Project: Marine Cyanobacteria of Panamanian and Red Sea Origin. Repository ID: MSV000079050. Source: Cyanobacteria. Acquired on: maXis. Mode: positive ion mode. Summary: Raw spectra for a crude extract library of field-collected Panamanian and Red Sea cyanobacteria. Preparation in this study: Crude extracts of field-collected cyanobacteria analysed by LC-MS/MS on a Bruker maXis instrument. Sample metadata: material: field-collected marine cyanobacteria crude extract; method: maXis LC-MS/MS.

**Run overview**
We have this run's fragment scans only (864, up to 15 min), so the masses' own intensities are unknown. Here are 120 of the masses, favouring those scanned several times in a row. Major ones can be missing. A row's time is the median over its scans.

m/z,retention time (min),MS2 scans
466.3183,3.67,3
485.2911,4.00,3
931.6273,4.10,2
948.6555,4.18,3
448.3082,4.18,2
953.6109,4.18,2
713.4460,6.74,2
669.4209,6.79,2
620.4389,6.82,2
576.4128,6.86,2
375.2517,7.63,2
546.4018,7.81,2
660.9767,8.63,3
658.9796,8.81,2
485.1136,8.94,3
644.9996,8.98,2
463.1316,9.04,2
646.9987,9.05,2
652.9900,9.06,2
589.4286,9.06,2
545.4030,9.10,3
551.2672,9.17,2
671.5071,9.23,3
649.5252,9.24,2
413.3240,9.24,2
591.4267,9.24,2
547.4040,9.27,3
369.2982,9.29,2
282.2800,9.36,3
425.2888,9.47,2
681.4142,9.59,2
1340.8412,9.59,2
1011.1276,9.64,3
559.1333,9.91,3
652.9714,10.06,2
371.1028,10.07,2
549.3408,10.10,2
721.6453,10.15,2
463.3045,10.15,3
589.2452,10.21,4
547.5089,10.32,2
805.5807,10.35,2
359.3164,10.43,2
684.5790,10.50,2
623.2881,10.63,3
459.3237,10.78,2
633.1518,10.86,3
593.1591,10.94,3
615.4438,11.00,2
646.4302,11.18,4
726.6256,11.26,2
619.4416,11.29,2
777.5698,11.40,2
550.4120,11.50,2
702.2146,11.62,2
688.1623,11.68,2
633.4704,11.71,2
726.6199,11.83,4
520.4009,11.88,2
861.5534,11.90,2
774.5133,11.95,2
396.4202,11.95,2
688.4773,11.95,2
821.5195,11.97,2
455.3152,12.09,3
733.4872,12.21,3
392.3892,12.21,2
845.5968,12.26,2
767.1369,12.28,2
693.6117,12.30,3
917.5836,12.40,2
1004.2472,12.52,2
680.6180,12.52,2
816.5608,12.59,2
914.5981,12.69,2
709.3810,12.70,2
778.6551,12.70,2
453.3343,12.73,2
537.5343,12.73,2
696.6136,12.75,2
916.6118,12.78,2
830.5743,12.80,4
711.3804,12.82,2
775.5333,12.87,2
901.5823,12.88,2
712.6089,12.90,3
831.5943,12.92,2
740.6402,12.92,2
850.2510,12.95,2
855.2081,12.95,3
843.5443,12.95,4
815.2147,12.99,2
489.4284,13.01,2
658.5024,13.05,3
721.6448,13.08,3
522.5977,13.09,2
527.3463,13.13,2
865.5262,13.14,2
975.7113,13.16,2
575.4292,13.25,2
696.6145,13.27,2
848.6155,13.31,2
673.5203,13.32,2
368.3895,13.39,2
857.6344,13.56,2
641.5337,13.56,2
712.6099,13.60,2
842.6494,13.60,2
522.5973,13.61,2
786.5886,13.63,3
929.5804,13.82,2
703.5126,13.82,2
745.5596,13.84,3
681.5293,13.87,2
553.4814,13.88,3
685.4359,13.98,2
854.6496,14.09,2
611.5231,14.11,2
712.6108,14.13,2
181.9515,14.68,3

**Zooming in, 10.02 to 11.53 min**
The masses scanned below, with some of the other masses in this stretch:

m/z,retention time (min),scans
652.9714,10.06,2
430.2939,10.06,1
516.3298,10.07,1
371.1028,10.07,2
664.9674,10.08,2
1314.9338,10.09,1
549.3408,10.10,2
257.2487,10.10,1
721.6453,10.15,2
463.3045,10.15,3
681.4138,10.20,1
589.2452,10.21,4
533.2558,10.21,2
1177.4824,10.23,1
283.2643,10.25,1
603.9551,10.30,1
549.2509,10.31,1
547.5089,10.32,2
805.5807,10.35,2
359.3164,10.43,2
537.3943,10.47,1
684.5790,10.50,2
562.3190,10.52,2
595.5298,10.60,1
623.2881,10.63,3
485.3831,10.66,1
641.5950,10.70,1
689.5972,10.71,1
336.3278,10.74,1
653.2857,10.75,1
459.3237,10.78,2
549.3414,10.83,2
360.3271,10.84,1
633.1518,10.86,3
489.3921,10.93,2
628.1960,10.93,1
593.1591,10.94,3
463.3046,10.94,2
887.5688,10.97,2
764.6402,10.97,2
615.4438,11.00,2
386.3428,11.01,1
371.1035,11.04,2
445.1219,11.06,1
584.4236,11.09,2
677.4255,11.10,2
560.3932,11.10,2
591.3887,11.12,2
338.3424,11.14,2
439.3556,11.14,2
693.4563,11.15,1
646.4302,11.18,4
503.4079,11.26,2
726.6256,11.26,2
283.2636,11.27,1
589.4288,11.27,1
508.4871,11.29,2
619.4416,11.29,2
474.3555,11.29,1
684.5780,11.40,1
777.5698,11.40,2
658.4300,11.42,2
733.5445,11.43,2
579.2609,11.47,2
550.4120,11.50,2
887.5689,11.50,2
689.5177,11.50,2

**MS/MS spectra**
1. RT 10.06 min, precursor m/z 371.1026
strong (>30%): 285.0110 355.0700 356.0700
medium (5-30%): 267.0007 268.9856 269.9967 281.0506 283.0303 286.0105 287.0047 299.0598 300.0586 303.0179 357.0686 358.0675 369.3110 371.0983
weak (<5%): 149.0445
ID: Reads as siloxane background ion. Confidence 0.95.

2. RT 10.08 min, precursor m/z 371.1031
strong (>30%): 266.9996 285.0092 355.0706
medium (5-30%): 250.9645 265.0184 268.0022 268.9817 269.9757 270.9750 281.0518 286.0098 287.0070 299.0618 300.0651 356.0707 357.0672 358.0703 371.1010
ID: Reads as siloxane background ion. Confidence 0.95.

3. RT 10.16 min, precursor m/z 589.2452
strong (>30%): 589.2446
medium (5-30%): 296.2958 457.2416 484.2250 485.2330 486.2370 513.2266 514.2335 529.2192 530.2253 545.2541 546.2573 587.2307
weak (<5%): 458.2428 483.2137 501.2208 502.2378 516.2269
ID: Ion C35H33N4O5+, likely [M+H]+ of C35H32N4O5; structure open. A better scan would help confirm this. Confidence 0.87.
Fragment ions:
- 501.2208: C33H29N2O3+ (C2H4N2O2 lost)
- 513.2266: C33H29N4O2+ (C2H4O3 lost)
- 516.2269: C33H30N3O3+ (C2H3NO2 lost)
- 529.2192: C33H29N4O3+ (C2H4O2 lost)
- 545.2541: C34H33N4O3+ (CO2 lost)
- 589.2446: C35H33N4O5+ precursor
Possible structures for C35H32N4O5 [M+H]+ (probability):
- C=Cc1c(C)c2cc3nc(c4c5[nH]c(cc6nc(cc1[nH]2)C(C)=C6CC)c(C)c5C(=O)C4C(=O)OC)C(C=CC(=O)O)=C3C: 31%
- not listed: 69%

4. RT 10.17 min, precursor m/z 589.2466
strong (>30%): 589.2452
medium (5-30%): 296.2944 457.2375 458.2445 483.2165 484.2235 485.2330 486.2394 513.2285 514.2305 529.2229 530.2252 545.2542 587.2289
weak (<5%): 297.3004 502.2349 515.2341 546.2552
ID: Ion C35H33N4O5+, likely [M+H]+ of C35H32N4O5; structure open. A better scan would help confirm this. Confidence 0.87.
Fragment ions:
- 458.2445: C33H32NO+
- 513.2285: C33H29N4O2+ (C2H4O3 lost)
- 529.2229: C33H29N4O3+ (C2H4O2 lost)
- 545.2542: C34H33N4O3+ (CO2 lost)
- 589.2452: C35H33N4O5+ precursor
Possible structures for C35H32N4O5 [M+H]+ (probability):
- C=Cc1c(C)c2cc3nc(c4c5[nH]c(cc6nc(cc1[nH]2)C(C)=C6CC)c(C)c5C(=O)C4C(=O)OC)C(C=CC(=O)O)=C3C: 31%
- not listed: 69%

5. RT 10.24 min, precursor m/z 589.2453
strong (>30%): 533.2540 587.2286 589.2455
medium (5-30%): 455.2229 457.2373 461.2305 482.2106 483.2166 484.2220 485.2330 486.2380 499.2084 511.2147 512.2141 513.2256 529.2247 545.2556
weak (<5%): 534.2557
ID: Ion C35H33N4O5+, likely [M+H]+ of C35H32N4O5; structure open. Confidence 0.93.
Fragment ions:
- 499.2084: C32H27N4O2+ (C3H6O3 lost)
- 511.2147: C33H27N4O2+ (C2H6O3 lost)
- 512.2141: C30H30N3O5+ (C5H3N lost)
- 513.2256: C33H29N4O2+ (C2H4O3 lost)
- 529.2247: C33H29N4O3+ (C2H4O2 lost)
- 533.2540: C33H33N4O3+ (C2O2 lost)
- 545.2556: C34H33N4O3+ (CO2 lost)
- 589.2455: C35H33N4O5+ precursor
Possible structures for C35H32N4O5 [M+H]+ (probability):
- C=Cc1c(C)c2cc3nc(c4c5[nH]c(cc6nc(cc1[nH]2)C(C)=C6CC)c(C)c5C(=O)C4C(=O)OC)C(C=CC(=O)O)=C3C: 39%
- not listed: 61%

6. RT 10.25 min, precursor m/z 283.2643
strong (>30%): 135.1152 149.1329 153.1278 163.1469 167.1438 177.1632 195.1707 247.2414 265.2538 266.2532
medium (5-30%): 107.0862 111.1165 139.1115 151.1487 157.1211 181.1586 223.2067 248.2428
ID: Composition C18H35O2+; not identified further. Confidence 1.00.
Fragment ions:
- 107.0862: C8H11+
- 111.1165: C8H15+
- 135.1152: C10H15+
- 139.1115: C9H15O+
- 149.1329: C11H17+
- 151.1487: C11H19+
- 153.1278: C10H17O+
- 157.1211: C9H17O2+
- 167.1438: C11H19O+
- 181.1586: C12H21O+
- 223.2067: C15H27O+ (C3H8O lost)
- 247.2414: C18H31+ (2 H2O lost)
- 265.2538: C18H33O+ (H2O lost)

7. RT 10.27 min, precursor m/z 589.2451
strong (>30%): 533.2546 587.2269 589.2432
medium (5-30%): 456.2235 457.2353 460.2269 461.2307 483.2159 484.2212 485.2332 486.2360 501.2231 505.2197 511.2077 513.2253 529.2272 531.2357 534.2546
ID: Ion C35H33N4O5+, likely [M+H]+ of C35H32N4O5; structure open. Confidence 0.91.
Fragment ions:
- 484.2212: C29H30N3O4+
- 505.2197: C31H29N4O3+ (C4H4O2 lost)
- 513.2253: C33H29N4O2+ (C2H4O3 lost)
- 529.2272: C33H29N4O3+ (C2H4O2 lost)
- 531.2357: C33H31N4O3+ (C2H2O2 lost)
- 533.2546: C33H33N4O3+ (C2O2 lost)
- 589.2432: C35H33N4O5+ precursor
Possible structures for C35H32N4O5 [M+H]+ (probability):
- C=Cc1c(C)c2cc3nc(c4c5[nH]c(cc6nc(cc1[nH]2)C(C)=C6CC)c(C)c5C(=O)C4C(=O)OC)C(C=CC(=O)O)=C3C: 39%
- not listed: 61%

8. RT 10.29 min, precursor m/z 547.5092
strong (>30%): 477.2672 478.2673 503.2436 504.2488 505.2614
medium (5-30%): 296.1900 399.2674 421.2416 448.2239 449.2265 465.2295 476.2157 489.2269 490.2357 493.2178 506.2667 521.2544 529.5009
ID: Tentative composition C36H67O3+. This ion alone may not settle the call. Much of the strong signal is not assigned to this ion.

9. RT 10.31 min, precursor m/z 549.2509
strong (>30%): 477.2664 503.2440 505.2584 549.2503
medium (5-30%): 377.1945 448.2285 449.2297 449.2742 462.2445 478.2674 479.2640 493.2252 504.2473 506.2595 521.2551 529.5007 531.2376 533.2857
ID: Ion C33H33N4O4+, likely [M+H]+ of C33H32N4O4; structure open. Confidence 0.79. Class: Tetrapyrroles and derivatives.
Fragment ions:
- 449.2297: C29H29N4O+
- 449.2742: C30H33N4+ (C3O4 lost)
- 462.2445: C32H32NO2+ (CHN3O2 lost)
- 477.2664: C31H33N4O+ (C2O3 lost)
- 493.2252: C30H29N4O3+ (C3H4O lost)
- 503.2440: C32H31N4O2+ (CH2O2 lost)
- 505.2584: C32H33N4O2+ (CO2 lost)
- 521.2551: C32H33N4O3+ (CO lost)
- 531.2376: C33H31N4O3+ (H2O lost)
- 549.2503: C33H33N4O4+ precursor
Possible structures for C33H32N4O4 [M+H]+ (probability):
- C=Cc1c(C)c2cc3nc4c5c6nc(cc7[nH]c(cc1[nH]2)c(C)c7CC)C(C)=C6C(=O)OC5(O)C(=O)CCC4C3C: 10%
- C=CC1=C(C)c2cc3[nH]c(c4c5[nH]c(cc6nc(cc1n2)C(C)=C6CC)c(C)c5C(=O)OC4=O)C(CCC=O)C3C (in silico): 9%
- not listed: 81%

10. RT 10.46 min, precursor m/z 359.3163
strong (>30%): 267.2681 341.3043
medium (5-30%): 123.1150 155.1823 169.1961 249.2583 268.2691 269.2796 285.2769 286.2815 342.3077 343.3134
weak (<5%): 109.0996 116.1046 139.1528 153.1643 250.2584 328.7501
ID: Tentatively the lipid MG 18:0 (C21H42O4, [M+H]+). A better scan would help confirm this. Confidence 0.61.
Fragment ions:
- 109.0996: C8H13+
- 123.1150: C9H15+
- 153.1643: C11H21+
- 169.1961: C12H25+
- 249.2583: C18H33+
- 267.2681: C18H35O+ (C3H8O3 lost)
- 285.2769: C18H37O2+ (C3H6O2 lost)
- 341.3043: C21H41O3+ (H2O lost)

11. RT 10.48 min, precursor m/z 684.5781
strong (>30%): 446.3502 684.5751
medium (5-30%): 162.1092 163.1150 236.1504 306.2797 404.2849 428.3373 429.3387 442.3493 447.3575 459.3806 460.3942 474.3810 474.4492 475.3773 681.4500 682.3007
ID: Tentative composition C40H78NO7+.

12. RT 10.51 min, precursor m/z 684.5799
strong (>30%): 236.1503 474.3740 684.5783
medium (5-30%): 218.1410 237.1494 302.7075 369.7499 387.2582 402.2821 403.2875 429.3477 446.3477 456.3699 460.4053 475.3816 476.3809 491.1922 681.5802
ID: Tentative composition C40H78NO7+.
Fragment ions:
- 218.1410: C10H20NO4+
- 236.1503: C10H22NO5+
- 237.1494: C14H21O3+
- 402.2821: C21H40NO6+
- 446.3477: C24H48NO6+
- 456.3699: C26H50NO5+
- 460.4053: C26H54NO5+
- 474.3740: C26H52NO6+
- 684.5783: C40H78NO7+ precursor

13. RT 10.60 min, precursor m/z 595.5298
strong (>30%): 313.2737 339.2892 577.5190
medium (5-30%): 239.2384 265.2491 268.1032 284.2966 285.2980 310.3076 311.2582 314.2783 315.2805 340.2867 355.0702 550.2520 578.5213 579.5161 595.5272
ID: Tentative composition C37H71O5+.
Fragment ions:
- 239.2384: C16H31O+
- 311.2582: C19H35O3+
- 313.2737: C19H37O3+
- 339.2892: C21H39O3+
- 577.5190: C37H69O4+ (H2O lost)
- 595.5272: C37H71O5+ precursor

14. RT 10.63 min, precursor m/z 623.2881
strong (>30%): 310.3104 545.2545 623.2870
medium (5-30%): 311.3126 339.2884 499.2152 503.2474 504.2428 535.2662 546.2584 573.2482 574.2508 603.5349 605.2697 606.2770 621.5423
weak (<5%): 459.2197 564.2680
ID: Ion C36H39N4O6+, likely [M+H]+ of C36H38N4O6; structure open. Confidence 0.86. Class: Tetrapyrroles and derivatives. A better scan would help confirm this.
Fragment ions:
- 499.2152: C31H31O6+
- 504.2428: C30H34NO6+
- 535.2662: C33H35N4O3+ (C3H4O3 lost)
- 545.2545: C34H33N4O3+ (C2H6O3 lost)
- 573.2482: C35H33N4O4+
- 605.2697: C36H37N4O5+ (H2O lost)
- 623.2870: C36H39N4O6+ precursor

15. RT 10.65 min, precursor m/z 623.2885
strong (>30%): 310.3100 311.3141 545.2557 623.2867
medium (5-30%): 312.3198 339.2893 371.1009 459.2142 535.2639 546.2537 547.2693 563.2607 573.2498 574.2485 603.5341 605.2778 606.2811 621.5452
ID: Tentative composition C36H39N4O6+. A better scan would help confirm this.

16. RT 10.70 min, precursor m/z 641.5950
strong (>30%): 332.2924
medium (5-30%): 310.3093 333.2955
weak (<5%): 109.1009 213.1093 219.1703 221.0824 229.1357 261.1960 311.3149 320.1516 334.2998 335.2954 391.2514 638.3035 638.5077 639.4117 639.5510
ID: Composition C40H78N2NaO2+; not identified further. Confidence 0.94.
Fragment ions:
- 310.3093: C20H40NO+

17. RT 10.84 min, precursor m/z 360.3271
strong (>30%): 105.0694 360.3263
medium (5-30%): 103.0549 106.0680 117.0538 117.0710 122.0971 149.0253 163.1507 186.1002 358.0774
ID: Ion C24H42NO+, likely [M+H]+ of C24H41NO; structure open. Confidence 0.92.
Fragment ions:
- 103.0549: C8H7+
- 105.0694: C8H9+
- 117.0710: C9H9+
- 122.0971: C8H12N+
- 360.3263: C24H42NO+ precursor
Possible structures for C24H41NO [M+H]+ (probability):
- C16 0 N-Acyl 2-phenylethylamine, CCCCCCCCCCCCCCCC(=O)NCCc1ccccc1: 22%
- not listed: 78%

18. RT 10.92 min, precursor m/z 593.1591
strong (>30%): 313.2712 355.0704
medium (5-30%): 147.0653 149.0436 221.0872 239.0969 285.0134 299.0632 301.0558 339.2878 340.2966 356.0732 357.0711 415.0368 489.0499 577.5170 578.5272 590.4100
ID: Reads as siloxane background ion. A better scan would help confirm this. Confidence 0.93.

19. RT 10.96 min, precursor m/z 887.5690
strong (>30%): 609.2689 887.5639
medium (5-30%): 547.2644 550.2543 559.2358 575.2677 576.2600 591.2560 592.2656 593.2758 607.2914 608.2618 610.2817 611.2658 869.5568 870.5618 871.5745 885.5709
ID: Tentative composition C55H75N4O6+. Confidence 0.53.
Fragment ions:
- 550.2543: C35H36NO5+
- 559.2358: C34H31N4O4+
- 575.2677: C35H35N4O4+
- 592.2656: C37H38NO6+
- 593.2758: C35H37N4O5+
- 607.2914: C36H39N4O5+
- 609.2689: C35H37N4O6+
- 869.5568: C55H73N4O5+ (H2O lost)
- 887.5639: C55H75N4O6+ precursor
Possible structures for C55H74N4O6 [M+H]+ (probability):
- Bacteriochlorophyll B, CC=C1c2cc3[nH]c4c(c3C)C(=O)C(C(=O)OC)c4c3nc(cc4[nH]c(cc(n2)C1C)c(C(C)=O)c4C)C(C)C3CCC(=O)OCC=C(C)CCCC(C)CCCC(C)CCCC(C)C: 14%
- C=Cc1c2[nH]c(c1C)C=C1NC(=C3c4[nH]c(c(C)c4C(=O)C3C(=O)OC)C=c3[nH]c(c(C=O)c3CC)=C2)C(CCC(=O)OCC=C(C)CCCC(C)CCCC(C)CCCC(C)C)C1C: 7%
- C=Cc1c(=CO)c2cc3nc(c4c5nc(cc6[nH]c(cc1[nH]2)c(C)c6CC)=C(C)C5=C(O)C4C(=O)OC)C(CCC(=O)OCC=C(C)CCCC(C)CCCC(C)CCCC(C)C)C3C: 3%
- not listed: 76%

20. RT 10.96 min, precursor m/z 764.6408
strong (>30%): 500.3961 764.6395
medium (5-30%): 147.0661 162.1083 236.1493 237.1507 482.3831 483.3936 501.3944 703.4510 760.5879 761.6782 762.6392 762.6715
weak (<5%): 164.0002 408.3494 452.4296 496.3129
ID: Tentative composition C46H86NO7+. Confidence 0.61.
Fragment ions:
- 147.0661: C6H11O4+
- 236.1493: C10H22NO5+
- 408.3494: C25H46NO3+
- 482.3831: C28H52NO5+
- 500.3961: C28H54NO6+
- 764.6395: C46H86NO7+ precursor

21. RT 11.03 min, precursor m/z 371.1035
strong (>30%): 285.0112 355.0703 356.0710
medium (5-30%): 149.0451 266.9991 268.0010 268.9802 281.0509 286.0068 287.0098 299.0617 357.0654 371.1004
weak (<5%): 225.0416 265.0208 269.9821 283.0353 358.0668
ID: Reads as siloxane background ion. Confidence 0.95.

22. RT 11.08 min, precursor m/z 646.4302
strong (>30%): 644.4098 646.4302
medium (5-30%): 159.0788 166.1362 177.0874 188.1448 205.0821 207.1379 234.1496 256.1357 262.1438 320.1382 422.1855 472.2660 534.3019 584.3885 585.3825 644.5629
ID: Tentative composition C35H61NNaO8+. A better scan would help confirm this. Confidence 0.68.
Fragment ions:
- 177.0874: C9H14NaO2+
- 188.1448: C13H18N+
- 205.0821: C10H14NaO3+
- 234.1496: C14H20NO2+
- 256.1357: C16H18NO2+
- 472.2660: C25H39NNaO6+
- 534.3019: C27H45NNaO8+
- 585.3825: C33H54NaO7+ (C2H7NO lost)
- 646.4302: C35H61NNaO8+ precursor

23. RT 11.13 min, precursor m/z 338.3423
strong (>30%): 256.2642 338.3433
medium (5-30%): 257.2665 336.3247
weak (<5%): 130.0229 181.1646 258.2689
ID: [M+H]+ of C22H43NO; probably N-cyclohexylhexadecanamide, CCCCCCCCCCCCCCCC(=O)NC1CCCCC1 or a near isomer. Confidence 0.71.
Fragment ions:
- 256.2642: C16H34NO+ (C6H10 lost)
- 338.3433: C22H44NO+ precursor

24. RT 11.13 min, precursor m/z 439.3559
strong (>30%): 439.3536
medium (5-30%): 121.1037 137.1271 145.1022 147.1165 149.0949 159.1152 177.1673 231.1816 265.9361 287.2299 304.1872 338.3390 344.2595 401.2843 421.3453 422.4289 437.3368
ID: Tentative composition C30H47O2+.

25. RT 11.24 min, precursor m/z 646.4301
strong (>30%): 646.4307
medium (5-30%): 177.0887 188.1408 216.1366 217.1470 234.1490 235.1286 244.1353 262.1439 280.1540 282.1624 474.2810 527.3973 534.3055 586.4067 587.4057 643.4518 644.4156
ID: Tentative composition C35H61NNaO8+. A better scan would help confirm this. Confidence 0.72.
Fragment ions:
- 177.0887: C9H14NaO2+
- 188.1408: C11H19NNa+
- 235.1286: C12H20NaO3+
- 244.1353: C15H18NO2+
- 474.2810: C25H41NNaO6+
- 534.3055: C27H45NNaO8+
- 586.4067: C33H57NNaO6+ (C2H4O2 lost)
- 646.4307: C35H61NNaO8+ precursor

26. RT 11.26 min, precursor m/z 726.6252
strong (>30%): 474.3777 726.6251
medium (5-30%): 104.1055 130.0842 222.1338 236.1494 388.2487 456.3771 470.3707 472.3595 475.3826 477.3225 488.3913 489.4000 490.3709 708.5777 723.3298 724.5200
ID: Tentative composition C43H84NO7+.

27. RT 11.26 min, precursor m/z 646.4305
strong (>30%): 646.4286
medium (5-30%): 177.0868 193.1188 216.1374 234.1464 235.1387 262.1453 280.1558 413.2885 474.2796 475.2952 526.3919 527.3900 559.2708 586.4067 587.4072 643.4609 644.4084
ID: Tentative composition C35H61NNaO8+. A better scan would help confirm this. Confidence 0.73.
Fragment ions:
- 177.0868: C9H14NaO2+
- 193.1188: C10H18NaO2+
- 262.1453: C15H20NO3+
- 280.1558: C15H22NO4+
- 474.2796: C25H41NNaO6+
- 586.4067: C33H57NNaO6+ (C2H4O2 lost)
- 646.4286: C35H61NNaO8+ precursor

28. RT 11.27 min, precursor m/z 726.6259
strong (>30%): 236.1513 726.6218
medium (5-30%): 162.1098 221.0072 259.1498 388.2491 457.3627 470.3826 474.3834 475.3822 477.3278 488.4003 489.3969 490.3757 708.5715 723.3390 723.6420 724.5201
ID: Tentative composition C43H84NO7+.

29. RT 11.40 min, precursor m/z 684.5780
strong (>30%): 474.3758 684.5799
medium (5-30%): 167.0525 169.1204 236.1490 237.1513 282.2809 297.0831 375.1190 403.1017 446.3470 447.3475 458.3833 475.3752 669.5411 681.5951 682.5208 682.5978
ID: Tentative composition C40H78NO7+.

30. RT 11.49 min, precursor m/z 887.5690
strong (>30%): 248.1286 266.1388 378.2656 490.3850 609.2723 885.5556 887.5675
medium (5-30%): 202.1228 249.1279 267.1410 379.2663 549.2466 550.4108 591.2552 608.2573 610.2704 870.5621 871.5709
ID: Ion C55H75N4O6+, likely [M+H]+ of C55H74N4O6; structure open. Confidence 0.75.
Fragment ions:
- 202.1228: C13H16NO+
- 248.1286: C14H18NO3+
- 249.1279: C18H17O+
- 266.1388: C14H20NO4+
- 378.2656: C22H36NO4+
- 549.2466: C33H33N4O4+
- 609.2723: C35H37N4O6+
- 887.5675: C55H75N4O6+ precursor
Possible structures for C55H74N4O6 [M+H]+ (probability):
- Bacteriochlorophyll B, CC=C1c2cc3[nH]c4c(c3C)C(=O)C(C(=O)OC)c4c3nc(cc4[nH]c(cc(n2)C1C)c(C(C)=O)c4C)C(C)C3CCC(=O)OCC=C(C)CCCC(C)CCCC(C)CCCC(C)C: 8%
- C=Cc1c2[nH]c(c1C)C=C1NC(=C3c4[nH]c(c(C)c4C(=O)C3C(=O)OC)C=c3[nH]c(c(C=O)c3CC)=C2)C(CCC(=O)OCC=C(C)CCCC(C)CCCC(C)CCCC(C)C)C1C: 5%
- not listed: 87%

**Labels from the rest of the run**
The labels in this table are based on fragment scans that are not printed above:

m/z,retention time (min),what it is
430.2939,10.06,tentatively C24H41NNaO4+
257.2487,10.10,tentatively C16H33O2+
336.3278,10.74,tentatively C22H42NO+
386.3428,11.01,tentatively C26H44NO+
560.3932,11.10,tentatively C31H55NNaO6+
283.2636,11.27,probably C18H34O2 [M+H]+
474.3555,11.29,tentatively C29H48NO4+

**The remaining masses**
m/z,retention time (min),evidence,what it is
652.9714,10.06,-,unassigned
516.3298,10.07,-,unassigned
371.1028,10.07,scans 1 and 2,probably a siloxane background ion
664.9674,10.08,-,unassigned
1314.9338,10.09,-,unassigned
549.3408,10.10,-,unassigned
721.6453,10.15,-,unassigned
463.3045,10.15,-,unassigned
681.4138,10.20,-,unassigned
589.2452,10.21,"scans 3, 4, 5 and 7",probably C35H32N4O5 [M+H]+
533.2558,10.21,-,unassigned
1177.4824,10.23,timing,probably [2M+H]+ of the molecule that gives 589.2452 (C35H32N4O5)
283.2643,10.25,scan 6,C18H35O2+
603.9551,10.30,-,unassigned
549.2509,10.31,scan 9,probably C33H32N4O4 [M+H]+
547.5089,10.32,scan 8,tentatively C36H67O3+ (the spectrum may be mixed)
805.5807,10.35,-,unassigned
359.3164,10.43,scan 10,"tentatively MG 18:0, C21H42O4 [M+H]+"
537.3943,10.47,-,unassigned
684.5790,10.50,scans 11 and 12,tentatively C40H78NO7+
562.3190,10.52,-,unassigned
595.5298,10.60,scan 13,tentatively C37H71O5+
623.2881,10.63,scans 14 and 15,probably C36H38N4O6 [M+H]+
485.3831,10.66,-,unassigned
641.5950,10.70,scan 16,C40H78N2NaO2+
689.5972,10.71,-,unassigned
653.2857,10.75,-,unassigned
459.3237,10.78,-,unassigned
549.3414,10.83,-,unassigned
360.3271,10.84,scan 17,probably C24H41NO [M+H]+
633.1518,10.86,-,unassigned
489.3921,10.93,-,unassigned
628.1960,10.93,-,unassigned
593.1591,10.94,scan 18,probably a siloxane background ion
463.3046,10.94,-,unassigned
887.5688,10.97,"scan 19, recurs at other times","tentatively C55H75N4O6+ (perhaps background, or a peak's tail)"
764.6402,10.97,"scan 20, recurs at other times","tentatively C46H86NO7+ (perhaps background, or a peak's tail)"
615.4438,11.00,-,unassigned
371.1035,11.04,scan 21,probably a siloxane background ion
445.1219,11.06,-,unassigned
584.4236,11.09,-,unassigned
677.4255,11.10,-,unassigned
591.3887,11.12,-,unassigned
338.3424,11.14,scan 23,"likely N-cyclohexylhexadecanamide or an isomer, C22H43NO [M+H]+, usually a lab contaminant"
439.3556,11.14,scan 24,tentatively C30H47O2+
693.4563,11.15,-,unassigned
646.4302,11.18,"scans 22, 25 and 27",tentatively C35H61NNaO8+
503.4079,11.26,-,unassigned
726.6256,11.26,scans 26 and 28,tentatively C43H84NO7+
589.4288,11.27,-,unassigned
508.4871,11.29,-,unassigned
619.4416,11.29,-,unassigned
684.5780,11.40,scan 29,tentatively C40H78NO7+
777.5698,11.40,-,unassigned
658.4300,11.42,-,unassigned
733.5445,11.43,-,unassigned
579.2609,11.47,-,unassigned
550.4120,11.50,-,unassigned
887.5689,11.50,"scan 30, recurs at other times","probably C55H74N4O6 [M+H]+ (perhaps background, or a peak's tail)"
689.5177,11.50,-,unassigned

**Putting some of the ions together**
- At 10.21 min, 2 masses probably come from one molecule, C35H32N4O5: 589.2452 [M+H]+ and 1177.4824 [2M+H]+.